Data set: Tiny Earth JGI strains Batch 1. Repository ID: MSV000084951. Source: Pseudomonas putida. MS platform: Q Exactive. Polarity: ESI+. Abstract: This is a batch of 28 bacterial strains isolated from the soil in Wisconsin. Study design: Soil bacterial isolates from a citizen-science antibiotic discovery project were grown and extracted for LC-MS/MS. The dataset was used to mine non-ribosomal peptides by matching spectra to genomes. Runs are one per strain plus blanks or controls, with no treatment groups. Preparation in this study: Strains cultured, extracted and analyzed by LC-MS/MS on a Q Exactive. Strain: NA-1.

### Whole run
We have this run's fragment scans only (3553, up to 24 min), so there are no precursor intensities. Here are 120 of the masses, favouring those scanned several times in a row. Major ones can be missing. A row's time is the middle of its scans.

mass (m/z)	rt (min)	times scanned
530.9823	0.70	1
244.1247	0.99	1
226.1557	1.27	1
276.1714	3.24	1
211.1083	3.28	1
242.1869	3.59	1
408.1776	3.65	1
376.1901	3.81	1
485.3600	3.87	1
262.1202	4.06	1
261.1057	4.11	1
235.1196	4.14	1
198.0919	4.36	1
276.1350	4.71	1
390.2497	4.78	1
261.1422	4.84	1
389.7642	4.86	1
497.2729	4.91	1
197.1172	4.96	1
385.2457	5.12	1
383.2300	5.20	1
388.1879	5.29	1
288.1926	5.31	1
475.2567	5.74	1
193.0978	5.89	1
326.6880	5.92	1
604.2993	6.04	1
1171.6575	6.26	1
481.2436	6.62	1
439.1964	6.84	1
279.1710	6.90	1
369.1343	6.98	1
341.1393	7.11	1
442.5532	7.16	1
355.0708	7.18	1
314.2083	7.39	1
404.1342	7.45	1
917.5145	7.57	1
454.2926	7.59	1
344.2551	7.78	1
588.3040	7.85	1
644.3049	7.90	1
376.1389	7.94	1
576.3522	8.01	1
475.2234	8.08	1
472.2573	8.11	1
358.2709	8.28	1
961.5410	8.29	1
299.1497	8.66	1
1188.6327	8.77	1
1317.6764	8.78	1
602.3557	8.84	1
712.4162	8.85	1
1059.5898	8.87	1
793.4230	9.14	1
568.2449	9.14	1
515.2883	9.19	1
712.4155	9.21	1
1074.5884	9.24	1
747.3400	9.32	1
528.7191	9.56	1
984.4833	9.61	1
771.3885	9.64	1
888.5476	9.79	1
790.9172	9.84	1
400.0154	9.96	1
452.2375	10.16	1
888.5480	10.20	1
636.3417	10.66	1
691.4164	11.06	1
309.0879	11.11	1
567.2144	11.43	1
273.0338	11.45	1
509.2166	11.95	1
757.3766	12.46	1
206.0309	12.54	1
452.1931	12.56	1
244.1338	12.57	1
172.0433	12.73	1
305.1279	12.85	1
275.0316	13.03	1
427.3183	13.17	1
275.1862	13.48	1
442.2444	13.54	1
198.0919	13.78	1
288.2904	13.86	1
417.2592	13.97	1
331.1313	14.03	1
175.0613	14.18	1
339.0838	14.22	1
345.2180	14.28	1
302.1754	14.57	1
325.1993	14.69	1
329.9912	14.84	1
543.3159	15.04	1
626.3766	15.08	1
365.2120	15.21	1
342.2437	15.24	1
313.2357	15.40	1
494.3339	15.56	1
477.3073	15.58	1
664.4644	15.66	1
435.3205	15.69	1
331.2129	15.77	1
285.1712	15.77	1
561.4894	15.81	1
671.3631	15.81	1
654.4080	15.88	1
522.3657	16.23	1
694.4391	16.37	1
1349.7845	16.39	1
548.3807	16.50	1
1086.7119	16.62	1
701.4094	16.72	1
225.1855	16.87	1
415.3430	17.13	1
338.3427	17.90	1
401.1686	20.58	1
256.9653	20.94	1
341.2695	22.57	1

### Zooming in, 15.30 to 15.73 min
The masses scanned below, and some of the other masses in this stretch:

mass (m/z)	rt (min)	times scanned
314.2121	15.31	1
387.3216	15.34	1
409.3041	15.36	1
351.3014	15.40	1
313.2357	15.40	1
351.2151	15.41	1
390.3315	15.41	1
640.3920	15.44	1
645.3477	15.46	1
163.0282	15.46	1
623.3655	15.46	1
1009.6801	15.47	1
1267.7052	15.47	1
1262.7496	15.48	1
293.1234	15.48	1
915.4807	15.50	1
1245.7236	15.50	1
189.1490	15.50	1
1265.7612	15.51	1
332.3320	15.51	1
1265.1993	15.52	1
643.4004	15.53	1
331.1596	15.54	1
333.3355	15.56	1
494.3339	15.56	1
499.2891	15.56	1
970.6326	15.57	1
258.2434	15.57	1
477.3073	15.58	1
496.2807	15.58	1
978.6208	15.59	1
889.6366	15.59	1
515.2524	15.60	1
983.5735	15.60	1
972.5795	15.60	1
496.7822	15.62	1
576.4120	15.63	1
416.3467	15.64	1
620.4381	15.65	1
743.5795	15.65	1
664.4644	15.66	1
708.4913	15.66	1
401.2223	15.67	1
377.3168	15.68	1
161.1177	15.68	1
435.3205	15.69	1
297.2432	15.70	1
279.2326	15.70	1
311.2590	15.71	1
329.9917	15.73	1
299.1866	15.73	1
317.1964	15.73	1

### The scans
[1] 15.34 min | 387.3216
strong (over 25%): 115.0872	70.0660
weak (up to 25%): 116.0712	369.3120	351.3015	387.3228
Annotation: [M+H]+ of C21H42N2O4. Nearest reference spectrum 3-hydroxyhexadecanoyl ornithine, C(CCCCC)CCCCCCCC(O)CC(=O)NC(CCCN)C(=O)O; the fit is partial, so an isomer is as likely. Ambiguous: (3-hydroxypentadecanoyl)lysine fits too.
Peaks: m/z 387.3228 C21H43N2O4+ precursor; m/z 369.3120 C21H41N2O3+ loss of H2O; m/z 351.3015 C21H39N2O2+ loss of 2 H2O; m/z 116.0712 C5H10NO2+; m/z 115.0872 C5H11N2O+; m/z 70.0660 C4H8N+

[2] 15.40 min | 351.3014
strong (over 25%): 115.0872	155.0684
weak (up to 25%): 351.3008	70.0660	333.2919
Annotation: Comes out with scan 1, and the two masses fit one molecule, C21H42N2O4, as [M+H]+ there and [M+H-2H2O]+ here. That would make the ion C21H39N2O2+.
Peaks: m/z 351.3008 C21H39N2O2+ precursor; m/z 333.2919 C21H37N2O+ loss of H2O; m/z 115.0872 C5H11N2O+; m/z 70.0660 C4H8N+

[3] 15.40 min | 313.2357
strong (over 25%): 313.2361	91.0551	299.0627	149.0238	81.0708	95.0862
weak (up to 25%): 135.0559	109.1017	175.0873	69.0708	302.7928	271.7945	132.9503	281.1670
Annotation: Likely siloxane background ion. A better scan would help confirm this. (p = 0.93)

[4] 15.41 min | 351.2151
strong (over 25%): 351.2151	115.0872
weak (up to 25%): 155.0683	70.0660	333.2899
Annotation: Formula candidates: C16H27N6O3+, score 0.23. Fragments with one fitting formula: 115.0872 C5H11N2O+.

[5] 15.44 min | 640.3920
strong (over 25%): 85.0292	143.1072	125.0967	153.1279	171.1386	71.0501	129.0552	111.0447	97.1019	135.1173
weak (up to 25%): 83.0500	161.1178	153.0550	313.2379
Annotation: Likely formula C30H54O13 ([M+NH4]+, ion C30H58NO13+). (p = 1.00).
Peaks: m/z 313.2379 C18H33O4+; m/z 171.1386 C10H19O2+; m/z 161.1178 C8H17O3+; m/z 153.1279 C10H17O+; m/z 153.0550 C8H9O3+; m/z 143.1072 C8H15O2+; m/z 135.1173 C10H15+; m/z 129.0552 C6H9O3+; m/z 125.0967 C8H13O+; m/z 111.0447 C6H7O2+; m/z 97.1019 C7H13+; m/z 85.0292 C4H5O2+; m/z 83.0500 C5H7O+; m/z 71.0501 C4H7O+
Chance of each structure for C30H54O13 [M+NH4]+: CCCCCCCC(CC(=O)OC(CCCCC)CC(=O)O)OC1OC(C)C(O)C(O)C1OC1OC(C)C(O)C(O)C1O, p=10%; CCCCCCCC(CC(=O)O)OC(=O)CC(CCCCC)OC1OC(C)C(O)C(O)C1OC1OC(C)C(O)C(O)C1O, p=6%; something else, p=84%

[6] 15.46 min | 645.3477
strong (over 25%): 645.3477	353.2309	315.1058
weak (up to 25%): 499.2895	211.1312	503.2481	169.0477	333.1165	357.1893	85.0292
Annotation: Comes out with scan 5, and the two masses fit one molecule, C30H54O13, as [M+NH4]+ there and [M+Na]+ here. That would make the ion C30H54NaO13+.
Peaks: m/z 645.3477 C30H54NaO13+ precursor; m/z 503.2481 C22H40NaO11+; m/z 499.2895 C24H44NaO9+; m/z 357.1893 C16H30NaO7+; m/z 353.2309 C18H34NaO5+; m/z 333.1165 C12H22NaO9+; m/z 315.1058 C12H20NaO8+; m/z 211.1312 C10H20NaO3+; m/z 169.0477 C6H10NaO4+; m/z 85.0292 C4H5O2+
Chance of each structure for C30H54O13 [M+Na]+: CCCCCCCC(CC(=O)OC(CCCCC)CC(=O)O)OC1OC(C)C(O)C(O)C1OC1OC(C)C(O)C(O)C1O, p=33%; CCCCCCC(CC(=O)O)OC(=O)CC(CCCCCC)OC1OC(C)C(O)C(O)C1OC1OC(C)C(O)C(O)C1O, p=3%; something else, p=64%

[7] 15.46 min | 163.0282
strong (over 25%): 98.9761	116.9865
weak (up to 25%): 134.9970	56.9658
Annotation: Likely inorganic or metal-containing ion. (p = 0.80)

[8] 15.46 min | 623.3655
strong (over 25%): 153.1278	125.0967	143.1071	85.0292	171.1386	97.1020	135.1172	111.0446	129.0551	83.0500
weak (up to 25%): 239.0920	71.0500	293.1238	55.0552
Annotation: Comes out with scan 5, and together they fit one molecule, C30H54O13, as [M+NH4]+ there and [M+H]+ here. The ion is then C30H55O13+.
Peaks: m/z 293.1238 C12H21O8+; m/z 239.0920 C12H15O5+; m/z 171.1386 C10H19O2+; m/z 153.1278 C10H17O+; m/z 143.1071 C8H15O2+; m/z 135.1172 C10H15+; m/z 129.0551 C6H9O3+; m/z 125.0967 C8H13O+; m/z 111.0446 C6H7O2+; m/z 97.1020 C7H13+; m/z 85.0292 C4H5O2+; m/z 83.0500 C5H7O+; m/z 71.0500 C4H7O+; m/z 55.0552 C4H7+

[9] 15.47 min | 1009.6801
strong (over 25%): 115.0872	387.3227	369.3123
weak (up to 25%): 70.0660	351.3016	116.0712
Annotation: Fragments with one fitting formula: 116.0712 C5H10NO2+, 115.0872 C5H11N2O+.

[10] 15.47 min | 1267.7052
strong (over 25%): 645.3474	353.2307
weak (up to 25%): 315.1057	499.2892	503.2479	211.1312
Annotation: Elutes with scan 5, and the two masses fit one molecule, C30H54O13, as [M+NH4]+ there and [2M+Na]+ here. That would make the ion C60H108NaO26+.

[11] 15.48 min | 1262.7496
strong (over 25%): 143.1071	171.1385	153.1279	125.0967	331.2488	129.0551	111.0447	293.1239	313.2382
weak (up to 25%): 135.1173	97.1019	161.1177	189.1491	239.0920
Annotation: Appears at about the same time as scan 5, and together they fit one molecule, C30H54O13, as [M+NH4]+ there and [2M+NH4]+ here. So this ion is probably C60H112NO26+.
Peaks: m/z 331.2488 C18H35O5+; m/z 313.2382 C18H33O4+; m/z 293.1239 C12H21O8+; m/z 239.0920 C12H15O5+; m/z 189.1491 C10H21O3+; m/z 171.1385 C10H19O2+; m/z 161.1177 C8H17O3+; m/z 153.1279 C10H17O+; m/z 143.1071 C8H15O2+; m/z 135.1173 C10H15+; m/z 129.0551 C6H9O3+; m/z 125.0967 C8H13O+; m/z 111.0447 C6H7O2+; m/z 97.1019 C7H13+

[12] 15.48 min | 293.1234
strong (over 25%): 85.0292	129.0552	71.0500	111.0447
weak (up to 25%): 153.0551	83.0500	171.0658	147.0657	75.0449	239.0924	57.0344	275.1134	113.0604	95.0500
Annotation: Ion formula C12H21O8+; adduct and structure open. (p = 1.00).
Peaks: m/z 275.1134 C12H19O7+ loss of H2O; m/z 239.0924 C12H15O5+ loss of 3 H2O; m/z 171.0658 C8H11O4+; m/z 153.0551 C8H9O3+; m/z 147.0657 C6H11O4+; m/z 129.0552 C6H9O3+; m/z 113.0604 C6H9O2+; m/z 111.0447 C6H7O2+; m/z 95.0500 C6H7O+; m/z 85.0292 C4H5O2+; m/z 83.0500 C5H7O+; m/z 75.0449 C3H7O2+; m/z 71.0500 C4H7O+; m/z 57.0344 C3H5O+

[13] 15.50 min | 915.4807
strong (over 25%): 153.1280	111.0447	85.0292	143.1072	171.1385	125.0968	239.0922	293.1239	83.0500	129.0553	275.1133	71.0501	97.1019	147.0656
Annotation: Fragments with one fitting formula: 171.1385 C10H19O2+, 153.1280 C10H17O+, 147.0656 C6H11O4+, 143.1072 C8H15O2+, 129.0553 C6H9O3+, 125.0968 C8H13O+, 111.0447 C6H7O2+, 97.1019 C7H13+, 85.0292 C4H5O2+, 83.0500 C5H7O+.

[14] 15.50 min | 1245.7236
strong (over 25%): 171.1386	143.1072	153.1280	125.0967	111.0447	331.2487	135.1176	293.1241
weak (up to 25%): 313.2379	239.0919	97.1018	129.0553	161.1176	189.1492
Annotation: Appears at about the same time as scan 5, and together they fit one molecule, C30H54O13, as [M+NH4]+ there and [2M+H]+ here. So this ion is probably C60H109O26+.
Peaks: m/z 331.2487 C18H35O5+; m/z 313.2379 C18H33O4+; m/z 293.1241 C12H21O8+; m/z 239.0919 C12H15O5+; m/z 189.1492 C10H21O3+; m/z 171.1386 C10H19O2+; m/z 161.1176 C8H17O3+; m/z 153.1280 C10H17O+; m/z 143.1072 C8H15O2+; m/z 135.1176 C10H15+; m/z 129.0553 C6H9O3+; m/z 125.0967 C8H13O+; m/z 111.0447 C6H7O2+; m/z 97.1018 C7H13+

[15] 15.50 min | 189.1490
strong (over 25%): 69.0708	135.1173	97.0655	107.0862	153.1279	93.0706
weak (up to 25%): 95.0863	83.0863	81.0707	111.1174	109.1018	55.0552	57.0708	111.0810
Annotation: Ion formula C10H21O3+; adduct and structure open. (p = 1.00).
Peaks: m/z 153.1279 C10H17O+ loss of 2 H2O; m/z 135.1173 C10H15+ loss of 3 H2O; m/z 111.1174 C8H15+ loss of C2H6O3; m/z 111.0810 C7H11O+; m/z 109.1018 C8H13+; m/z 107.0862 C8H11+; m/z 97.0655 C6H9O+; m/z 95.0863 C7H11+; m/z 93.0706 C7H9+; m/z 83.0863 C6H11+; m/z 81.0707 C6H9+; m/z 69.0708 C5H9+; m/z 57.0708 C4H9+; m/z 55.0552 C4H7+

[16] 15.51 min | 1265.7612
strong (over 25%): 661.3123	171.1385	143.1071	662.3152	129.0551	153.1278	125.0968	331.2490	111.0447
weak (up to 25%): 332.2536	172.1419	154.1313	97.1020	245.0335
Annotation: Fragments with one fitting formula: 171.1385 C10H19O2+, 153.1278 C10H17O+, 143.1071 C8H15O2+, 129.0551 C6H9O3+, 125.0968 C8H13O+, 111.0447 C6H7O2+, 97.1020 C7H13+.

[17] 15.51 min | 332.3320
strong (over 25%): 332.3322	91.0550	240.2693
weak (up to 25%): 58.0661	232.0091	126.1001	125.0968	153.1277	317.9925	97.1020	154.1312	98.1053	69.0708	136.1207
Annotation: Ion formula C23H42N+; adduct and structure open. (p = 1.00). Likely class: Benzene and substituted derivatives.
Peaks: m/z 332.3322 C23H42N+ precursor; m/z 240.2693 C16H34N+ loss of C7H8; m/z 97.1020 C7H13+; m/z 91.0550 C7H7+; m/z 69.0708 C5H9+; m/z 58.0661 C3H8N+

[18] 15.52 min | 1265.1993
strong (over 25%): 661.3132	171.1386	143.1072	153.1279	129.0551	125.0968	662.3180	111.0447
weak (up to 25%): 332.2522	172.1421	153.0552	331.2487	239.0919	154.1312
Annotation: Fragments with one fitting formula: 171.1386 C10H19O2+, 153.1279 C10H17O+, 153.0552 C8H9O3+, 143.1072 C8H15O2+, 129.0551 C6H9O3+, 125.0968 C8H13O+, 111.0447 C6H7O2+.

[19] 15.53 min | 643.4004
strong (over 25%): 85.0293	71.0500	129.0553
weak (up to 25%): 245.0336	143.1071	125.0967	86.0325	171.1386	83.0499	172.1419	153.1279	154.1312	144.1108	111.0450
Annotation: Formula candidates: C41H55O6+, score 0.47. Fragments with one fitting formula: 171.1386 C10H19O2+, 153.1279 C10H17O+, 143.1071 C8H15O2+, 129.0553 C6H9O3+, 125.0967 C8H13O+, 111.0450 C6H7O2+, 85.0293 C4H5O2+, 83.0499 C5H7O+, 71.0500 C4H7O+.

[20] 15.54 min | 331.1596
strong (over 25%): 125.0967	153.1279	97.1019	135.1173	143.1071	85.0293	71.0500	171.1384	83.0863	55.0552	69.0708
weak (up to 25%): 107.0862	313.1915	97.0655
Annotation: [M+H]+ of C17H22N4OS, probably 1-cyclohexyl-4-(1-phenyltetrazol-5-yl)sulfanylbutan-1-one, O=C(CCCSc1nnnn1-c1ccccc1)C1CCCCC1. (p = 0.71).
Peaks: m/z 153.1279 C10H17O+ (piece *CCCC(=O)C1CCCCC1); m/z 135.1173 C10H15+; m/z 125.0967 C8H13O+ (piece *CC(=O)C1CCCCC1); m/z 107.0862 C8H11+; m/z 97.1019 C7H13+; m/z 97.0655 C6H9O+; m/z 83.0863 C6H11+; m/z 71.0500 C4H7O+; m/z 69.0708 C5H9+; m/z 55.0552 C4H7+
Chance of each structure for C17H22N4OS [M+H]+: 1-cyclohexyl-4-(1-phenyltetrazol-5-yl)sulfanylbutan-1-one, O=C(CCCSc1nnnn1-c1ccccc1)C1CCCCC1, p=71%; something else, p=29%

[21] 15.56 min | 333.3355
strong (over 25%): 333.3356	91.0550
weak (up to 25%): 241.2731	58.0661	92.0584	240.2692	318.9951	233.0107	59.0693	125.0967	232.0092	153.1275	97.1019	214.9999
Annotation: Ion formula C23H42N+; adduct and structure open. (p = 0.98) Likely class: Benzene and substituted derivatives. The selected precursor is its M+1 isotope peak.

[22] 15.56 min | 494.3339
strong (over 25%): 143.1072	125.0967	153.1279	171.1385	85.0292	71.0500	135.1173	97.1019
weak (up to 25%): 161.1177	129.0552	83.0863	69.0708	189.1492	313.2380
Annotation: Likely formula C24H44O9 ([M+NH4]+, ion C24H48NO9+). (p = 0.99).
Peaks: m/z 313.2380 C18H33O4+; m/z 189.1492 C10H21O3+; m/z 171.1385 C10H19O2+; m/z 161.1177 C8H17O3+; m/z 153.1279 C10H17O+; m/z 143.1072 C8H15O2+; m/z 135.1173 C10H15+; m/z 129.0552 C6H9O3+; m/z 125.0967 C8H13O+; m/z 97.1019 C7H13+; m/z 85.0292 C4H5O2+; m/z 83.0863 C6H11+; m/z 71.0500 C4H7O+; m/z 69.0708 C5H9+
Chance of each structure for C24H44O9 [M+NH4]+: CCCCCCCC(CC(=O)O)OC(=O)CC(CCCCC)OC1OC(C)C(O)C(O)C1O, p=20%; CCCCCCCC(CC(=O)OC(CCCCC)CC(=O)O)OC1OC(C)C(O)C(O)C1O (in silico), p=4%; something else, p=76%

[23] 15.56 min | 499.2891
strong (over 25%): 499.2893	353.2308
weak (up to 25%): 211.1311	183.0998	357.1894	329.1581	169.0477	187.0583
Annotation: Appears at about the same time as scan 22, and together they fit one molecule, C24H44O9, as [M+NH4]+ there and [M+Na]+ here. [M+Na]+ of C24H44O9; a weak lead is CCCCCCCC(CC(=O)O)OC(=O)CC(CCCCC)OC1OC(C)C(O)C(O)C1O or something close to it. (p = 0.52). Likely class: Fatty Acyls.
Peaks: m/z 499.2893 C24H44NaO9+ precursor; m/z 357.1894 C16H30NaO7+; m/z 353.2308 C18H34NaO5+; m/z 329.1581 C14H26NaO7+; m/z 211.1311 C10H20NaO3+; m/z 187.0583 C6H12NaO5+; m/z 183.0998 C8H16NaO3+; m/z 169.0477 C6H10NaO4+
Chance of each structure for C24H44O9 [M+Na]+: CCCCCCCC(CC(=O)O)OC(=O)CC(CCCCC)OC1OC(C)C(O)C(O)C1O, p=14%; CCCCCCCC(CC(=O)OC(CCCCC)CC(=O)O)OC1OC(C)C(O)C(O)C1O (in silico), p=5%; something else, p=81%

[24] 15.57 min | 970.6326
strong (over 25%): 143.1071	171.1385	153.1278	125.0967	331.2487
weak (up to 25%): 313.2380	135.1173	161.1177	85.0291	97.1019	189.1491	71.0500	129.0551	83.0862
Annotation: Elutes with scan 22, and the two masses fit one molecule, C24H44O9, as [M+NH4]+ there and [2M+NH4]+ here. [2M+NH4]+ of C24H44O9; a weak lead is CCCCCCCCCC(CC(=O)O)OC(=O)CC(CCC)OC1OC(C)C(O)C(O)C1O or something close to it. This ion alone may not settle the call. (p = 0.51).
Peaks: m/z 331.2487 C18H35O5+; m/z 313.2380 C18H33O4+; m/z 189.1491 C10H21O3+; m/z 171.1385 C10H19O2+; m/z 161.1177 C8H17O3+; m/z 153.1278 C10H17O+; m/z 143.1071 C8H15O2+; m/z 135.1173 C10H15+; m/z 129.0551 C6H9O3+; m/z 125.0967 C8H13O+; m/z 97.1019 C7H13+; m/z 85.0291 C4H5O2+; m/z 83.0862 C6H11+; m/z 71.0500 C4H7O+

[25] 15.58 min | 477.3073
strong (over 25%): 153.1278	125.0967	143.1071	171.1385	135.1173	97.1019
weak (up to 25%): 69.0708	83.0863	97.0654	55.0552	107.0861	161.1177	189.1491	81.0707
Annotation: Elutes with scan 23, and together they fit one molecule, C24H44O9, as [M+Na]+ there and [M+H]+ here. That would make the ion C24H45O9+.
Peaks: m/z 189.1491 C10H21O3+; m/z 171.1385 C10H19O2+; m/z 161.1177 C8H17O3+; m/z 153.1278 C10H17O+; m/z 143.1071 C8H15O2+; m/z 135.1173 C10H15+; m/z 125.0967 C8H13O+; m/z 107.0861 C8H11+; m/z 97.1019 C7H13+; m/z 97.0654 C6H9O+; m/z 83.0863 C6H11+; m/z 81.0707 C6H9+; m/z 69.0708 C5H9+; m/z 55.0552 C4H7+
Chance of each structure for C24H44O9 [M+H]+: CCCCCCCC(CC(=O)O)OC(=O)CC(CCCCC)OC1OC(C)C(O)C(O)C1O, p=18%; CCCCCCCC(CC(=O)OC(CCCCC)CC(=O)O)OC1OC(C)C(O)C(O)C1O (in silico), p=7%; something else, p=75%

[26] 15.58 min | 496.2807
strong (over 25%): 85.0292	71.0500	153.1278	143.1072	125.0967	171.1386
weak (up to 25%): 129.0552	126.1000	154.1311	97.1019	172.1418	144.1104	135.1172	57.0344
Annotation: Fragments with one fitting formula: 171.1386 C10H19O2+, 153.1278 C10H17O+, 143.1072 C8H15O2+, 135.1172 C10H15+, 129.0552 C6H9O3+, 125.0967 C8H13O+, 97.1019 C7H13+, 85.0292 C4H5O2+.

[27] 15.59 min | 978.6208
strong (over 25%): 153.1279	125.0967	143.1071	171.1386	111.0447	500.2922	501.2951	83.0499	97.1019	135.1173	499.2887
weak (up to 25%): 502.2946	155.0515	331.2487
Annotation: Fragments with one fitting formula: 171.1386 C10H19O2+, 153.1279 C10H17O+, 143.1071 C8H15O2+, 135.1173 C10H15+, 125.0967 C8H13O+, 111.0447 C6H7O2+, 97.1019 C7H13+, 83.0499 C5H7O+.

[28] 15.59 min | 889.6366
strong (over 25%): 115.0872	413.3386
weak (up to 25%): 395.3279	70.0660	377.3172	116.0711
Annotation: Fragments with one fitting formula: 116.0711 C5H10NO2+, 115.0872 C5H11N2O+.

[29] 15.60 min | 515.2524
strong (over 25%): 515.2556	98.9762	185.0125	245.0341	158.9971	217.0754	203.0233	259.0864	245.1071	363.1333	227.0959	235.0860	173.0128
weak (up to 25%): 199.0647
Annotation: Unknown.

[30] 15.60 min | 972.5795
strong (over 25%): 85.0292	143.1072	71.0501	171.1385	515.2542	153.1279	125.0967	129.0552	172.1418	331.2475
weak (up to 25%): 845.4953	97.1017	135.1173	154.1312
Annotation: Fragments with one fitting formula: 171.1385 C10H19O2+, 153.1279 C10H17O+, 143.1072 C8H15O2+, 135.1173 C10H15+, 129.0552 C6H9O3+, 125.0967 C8H13O+, 97.1017 C7H13+, 85.0292 C4H5O2+.

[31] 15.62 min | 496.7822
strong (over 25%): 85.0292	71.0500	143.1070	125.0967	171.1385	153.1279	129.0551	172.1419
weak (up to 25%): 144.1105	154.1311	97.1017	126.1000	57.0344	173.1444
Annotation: Fragments with one fitting formula: 171.1385 C10H19O2+, 153.1279 C10H17O+, 143.1070 C8H15O2+, 129.0551 C6H9O3+, 125.0967 C8H13O+, 97.1017 C7H13+, 85.0292 C4H5O2+.

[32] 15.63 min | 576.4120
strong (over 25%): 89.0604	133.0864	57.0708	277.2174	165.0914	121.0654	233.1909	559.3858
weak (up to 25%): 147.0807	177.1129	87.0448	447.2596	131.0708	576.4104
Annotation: Tentatively Anapoe-X-114, CC(C)(C)CC(C)(C)c1ccc(OCCOCCOCCOCCOCCOCCOCCOCCO)cc1 (C30H54O9, [M+NH4]+). (p = 0.53).
Peaks: m/z 576.4104 C30H58NO9+ precursor; m/z 559.3858 C30H55O9+ loss of NH3; m/z 447.2596 C22H39O9+; m/z 277.2174 C18H29O2+; m/z 233.1909 C16H25O+; m/z 177.1129 C8H17O4+; m/z 165.0914 C10H13O2+; m/z 147.0807 C10H11O+; m/z 133.0864 C6H13O3+; m/z 131.0708 C6H11O3+; m/z 121.0654 C8H9O+; m/z 89.0604 C4H9O2+; m/z 87.0448 C4H7O2+; m/z 57.0708 C4H9+
Chance of each structure for C30H54O9 [M+NH4]+: Anapoe-X-114, CC(C)(C)CC(C)(C)c1ccc(OCCOCCOCCOCCOCCOCCOCCOCCO)cc1, p=53%; CCCCCCCCc1ccc(OCCOCCOCCOCCOCCOCCOCCOCCO)cc1, p=11%; something else, p=36%

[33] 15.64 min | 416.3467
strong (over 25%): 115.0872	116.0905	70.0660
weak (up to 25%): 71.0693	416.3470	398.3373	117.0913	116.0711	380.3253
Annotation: Mass differences fit H2O to 398.3373. Fragments with one fitting formula: 116.0711 C5H10NO2+, 115.0872 C5H11N2O+.

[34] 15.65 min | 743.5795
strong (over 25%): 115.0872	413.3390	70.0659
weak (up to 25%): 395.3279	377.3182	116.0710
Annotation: Formula candidates: C41H79N2O9+, score 0.60. If C41H79N2O9+: fragments: 413.3390 C23H45N2O4+, 395.3279 C23H43N2O3+, 377.3182 C23H41N2O2+, 116.0710 C5H10NO2+, 115.0872 C5H11N2O+, 70.0659 C4H8N+.

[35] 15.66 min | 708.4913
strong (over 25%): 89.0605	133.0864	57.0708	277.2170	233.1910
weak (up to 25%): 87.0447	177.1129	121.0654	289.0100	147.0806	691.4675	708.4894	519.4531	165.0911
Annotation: [M+NH4]+ of C36H66O12, probably Octoxynol-11, CC(C)(C)CC(C)(C)c1ccc(OCCOCCOCCOCCOCCOCCOCCOCCOCCOCCOCCO)cc1. (p = 0.74). Likely class: Benzene and substituted derivatives.
Peaks: m/z 708.4894 C36H70NO12+ precursor; m/z 691.4675 C36H67O12+ loss of NH3; m/z 277.2170 C18H29O2+ (piece *CCOCCOc1ccc(C(C)(C)CC(C)(C)C)cc1); m/z 233.1910 C16H25O+ (piece *CCOc1ccc(C(C)(C)CC(C)(C)C)cc1); m/z 177.1129 C8H17O4+ (piece *CCOCCOCCOCCO); m/z 165.0911 C10H13O2+; m/z 147.0806 C10H11O+; m/z 133.0864 C6H13O3+ (piece *CCOCCOCCO); m/z 121.0654 C8H9O+; m/z 89.0605 C4H9O2+ (piece *CCOCCO); m/z 87.0447 C4H7O2+; m/z 57.0708 C4H9+ (piece *C(C)(C)C)
Chance of each structure for C36H66O12 [M+NH4]+: Octoxynol-11, CC(C)(C)CC(C)(C)c1ccc(OCCOCCOCCOCCOCCOCCOCCOCCOCCOCCOCCO)cc1, p=74%; CCCCCCCCc1ccc(OCCOCCOCCOCCOCCOCCOCCOCCOCCOCCOCCO)cc1, p=3%; something else, p=23%

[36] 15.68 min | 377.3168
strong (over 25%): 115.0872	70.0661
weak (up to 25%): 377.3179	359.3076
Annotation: Best ion formula, uncertain: C23H41N2O2+. (p = 0.82). Likely class: Carboxylic acids and derivatives.
Peaks: m/z 377.3179 C23H41N2O2+ precursor; m/z 359.3076 C23H39N2O+ loss of H2O; m/z 115.0872 C5H11N2O+; m/z 70.0661 C4H8N+

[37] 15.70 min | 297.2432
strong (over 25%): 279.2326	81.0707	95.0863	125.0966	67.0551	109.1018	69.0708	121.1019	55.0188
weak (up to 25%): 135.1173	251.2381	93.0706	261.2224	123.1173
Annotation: A weak lead: FA 18:2;O, C18H32O3, [M+H]+. (p = 0.53).
Peaks: m/z 279.2326 C18H31O2+ loss of H2O; m/z 261.2224 C18H29O+ loss of 2 H2O; m/z 251.2381 C17H31O+ loss of CH2O2; m/z 135.1173 C10H15+; m/z 125.0966 C8H13O+; m/z 123.1173 C9H15+; m/z 121.1019 C9H13+; m/z 109.1018 C8H13+; m/z 95.0863 C7H11+; m/z 93.0706 C7H9+; m/z 81.0707 C6H9+; m/z 69.0708 C5H9+; m/z 67.0551 C5H7+; m/z 55.0188 C3H3O+

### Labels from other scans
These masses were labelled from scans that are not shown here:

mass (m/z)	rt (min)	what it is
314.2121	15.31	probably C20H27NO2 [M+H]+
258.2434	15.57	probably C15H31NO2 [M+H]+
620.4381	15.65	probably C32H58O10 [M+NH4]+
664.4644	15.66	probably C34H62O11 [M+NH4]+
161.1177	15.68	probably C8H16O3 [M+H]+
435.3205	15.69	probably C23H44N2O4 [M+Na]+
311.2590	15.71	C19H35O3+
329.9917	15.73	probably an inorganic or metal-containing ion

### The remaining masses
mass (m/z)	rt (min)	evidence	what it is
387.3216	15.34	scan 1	tentatively 3-hydroxyhexadecanoyl ornithine or an isomer, C21H42N2O4 [M+H]+
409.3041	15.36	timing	probably [M+Na]+ of the molecule that gives 387.3216 (tentatively 3-hydroxyhexadecanoyl ornithine or an isomer)
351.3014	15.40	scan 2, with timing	probably [M+H-2H2O]+ of the molecule that gives 387.3216 (tentatively 3-hydroxyhexadecanoyl ornithine or an isomer)
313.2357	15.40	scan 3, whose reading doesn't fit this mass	unknown
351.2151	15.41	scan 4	unknown
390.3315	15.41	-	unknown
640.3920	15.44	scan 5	probably C30H54O13 [M+NH4]+
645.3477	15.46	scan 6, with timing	probably [M+Na]+ of the molecule that gives 640.3920 (C30H54O13)
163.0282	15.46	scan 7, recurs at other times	probably an inorganic or metal-containing ion (perhaps background, or a peak's tail)
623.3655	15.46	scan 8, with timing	probably [M+H]+ of the molecule that gives 640.3920 (C30H54O13)
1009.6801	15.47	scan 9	unknown
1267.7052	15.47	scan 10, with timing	probably [2M+Na]+ of the molecule that gives 640.3920 (C30H54O13)
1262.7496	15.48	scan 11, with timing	probably [2M+NH4]+ of the molecule that gives 640.3920 (C30H54O13)
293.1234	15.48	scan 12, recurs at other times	C12H21O8+ (perhaps background, or a peak's tail)
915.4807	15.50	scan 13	unknown
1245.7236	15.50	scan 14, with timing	probably [2M+H]+ of the molecule that gives 640.3920 (C30H54O13)
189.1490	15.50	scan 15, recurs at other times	C10H21O3+ (perhaps background, or a peak's tail)
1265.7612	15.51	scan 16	unknown
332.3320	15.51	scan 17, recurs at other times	C23H42N+ (perhaps background, or a peak's tail)
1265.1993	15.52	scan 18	unknown
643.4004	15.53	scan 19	unknown
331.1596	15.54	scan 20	likely 1-cyclohexyl-4-(1-phenyltetrazol-5-yl)sulfanylbutan-1-one, C17H22N4OS [M+H]+
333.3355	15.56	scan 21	perhaps an isotope peak of C23H42N+
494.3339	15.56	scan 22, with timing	probably [M+NH4]+ of the molecule that gives 499.2891 (C24H44O9)
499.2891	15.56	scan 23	tentatively CCCCCCCC(CC(=O)O)OC(=O)CC(CCCCC)OC1OC(C)C(O)C(O)C1O or an isomer, C24H44O9 [M+Na]+
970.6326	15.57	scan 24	tentatively CCCCCCCCCC(CC(=O)O)OC(=O)CC(CCC)OC1OC(C)C(O)C(O)C1O or an isomer, C24H44O9 [2M+NH4]+
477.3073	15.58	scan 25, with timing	probably [M+H]+ of the molecule that gives 499.2891 (C24H44O9)
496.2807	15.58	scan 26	unknown
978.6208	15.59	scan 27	unknown
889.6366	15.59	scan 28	unknown
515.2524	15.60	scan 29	unknown
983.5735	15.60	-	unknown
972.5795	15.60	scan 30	unknown
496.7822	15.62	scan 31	unknown
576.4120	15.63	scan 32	tentatively Anapoe-X-114, C30H54O9 [M+NH4]+, usually a lab contaminant
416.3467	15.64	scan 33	unknown
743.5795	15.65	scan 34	unknown
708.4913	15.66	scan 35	likely Octoxynol-11, C36H66O12 [M+NH4]+, usually a lab contaminant
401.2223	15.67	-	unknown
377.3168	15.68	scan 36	tentatively C23H41N2O2+
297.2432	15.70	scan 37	tentatively FA 18:2;O, C18H32O3 [M+H]+
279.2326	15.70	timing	probably [M+H-H2O]+ of the molecule that gives 297.2432 (tentatively FA 18:2;O)
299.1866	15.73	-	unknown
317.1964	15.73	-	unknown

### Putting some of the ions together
- At 15.34 min, 3 masses probably come from one molecule, tentatively 3-hydroxyhexadecanoyl ornithine or an isomer (C21H42N2O4): 387.3216 [M+H]+, 409.3041 [M+Na]+ and 351.3014 [M+H-2H2O]+.
- At 15.44 min, 6 masses probably come from one molecule, C30H54O13: 640.3920 [M+NH4]+, 623.3655 [M+H]+, 645.3477 [M+Na]+, 1245.7236 [2M+H]+, 1267.7052 [2M+Na]+ and 1262.7496 [2M+NH4]+.
- At 15.56 min, 3 masses probably come from one molecule, tentatively CCCCCCCC(CC(=O)O)OC(=O)CC(CCCCC)OC1OC(C)C(O)C(O)C1O or an isomer (C24H44O9): 499.2891 [M+Na]+, 477.3073 [M+H]+ and 494.3339 [M+NH4]+.
- At 15.70 min, 2 masses probably come from one molecule, tentatively FA 18:2;O (C18H32O3): 297.2432 [M+H]+ and 279.2326 [M+H-H2O]+.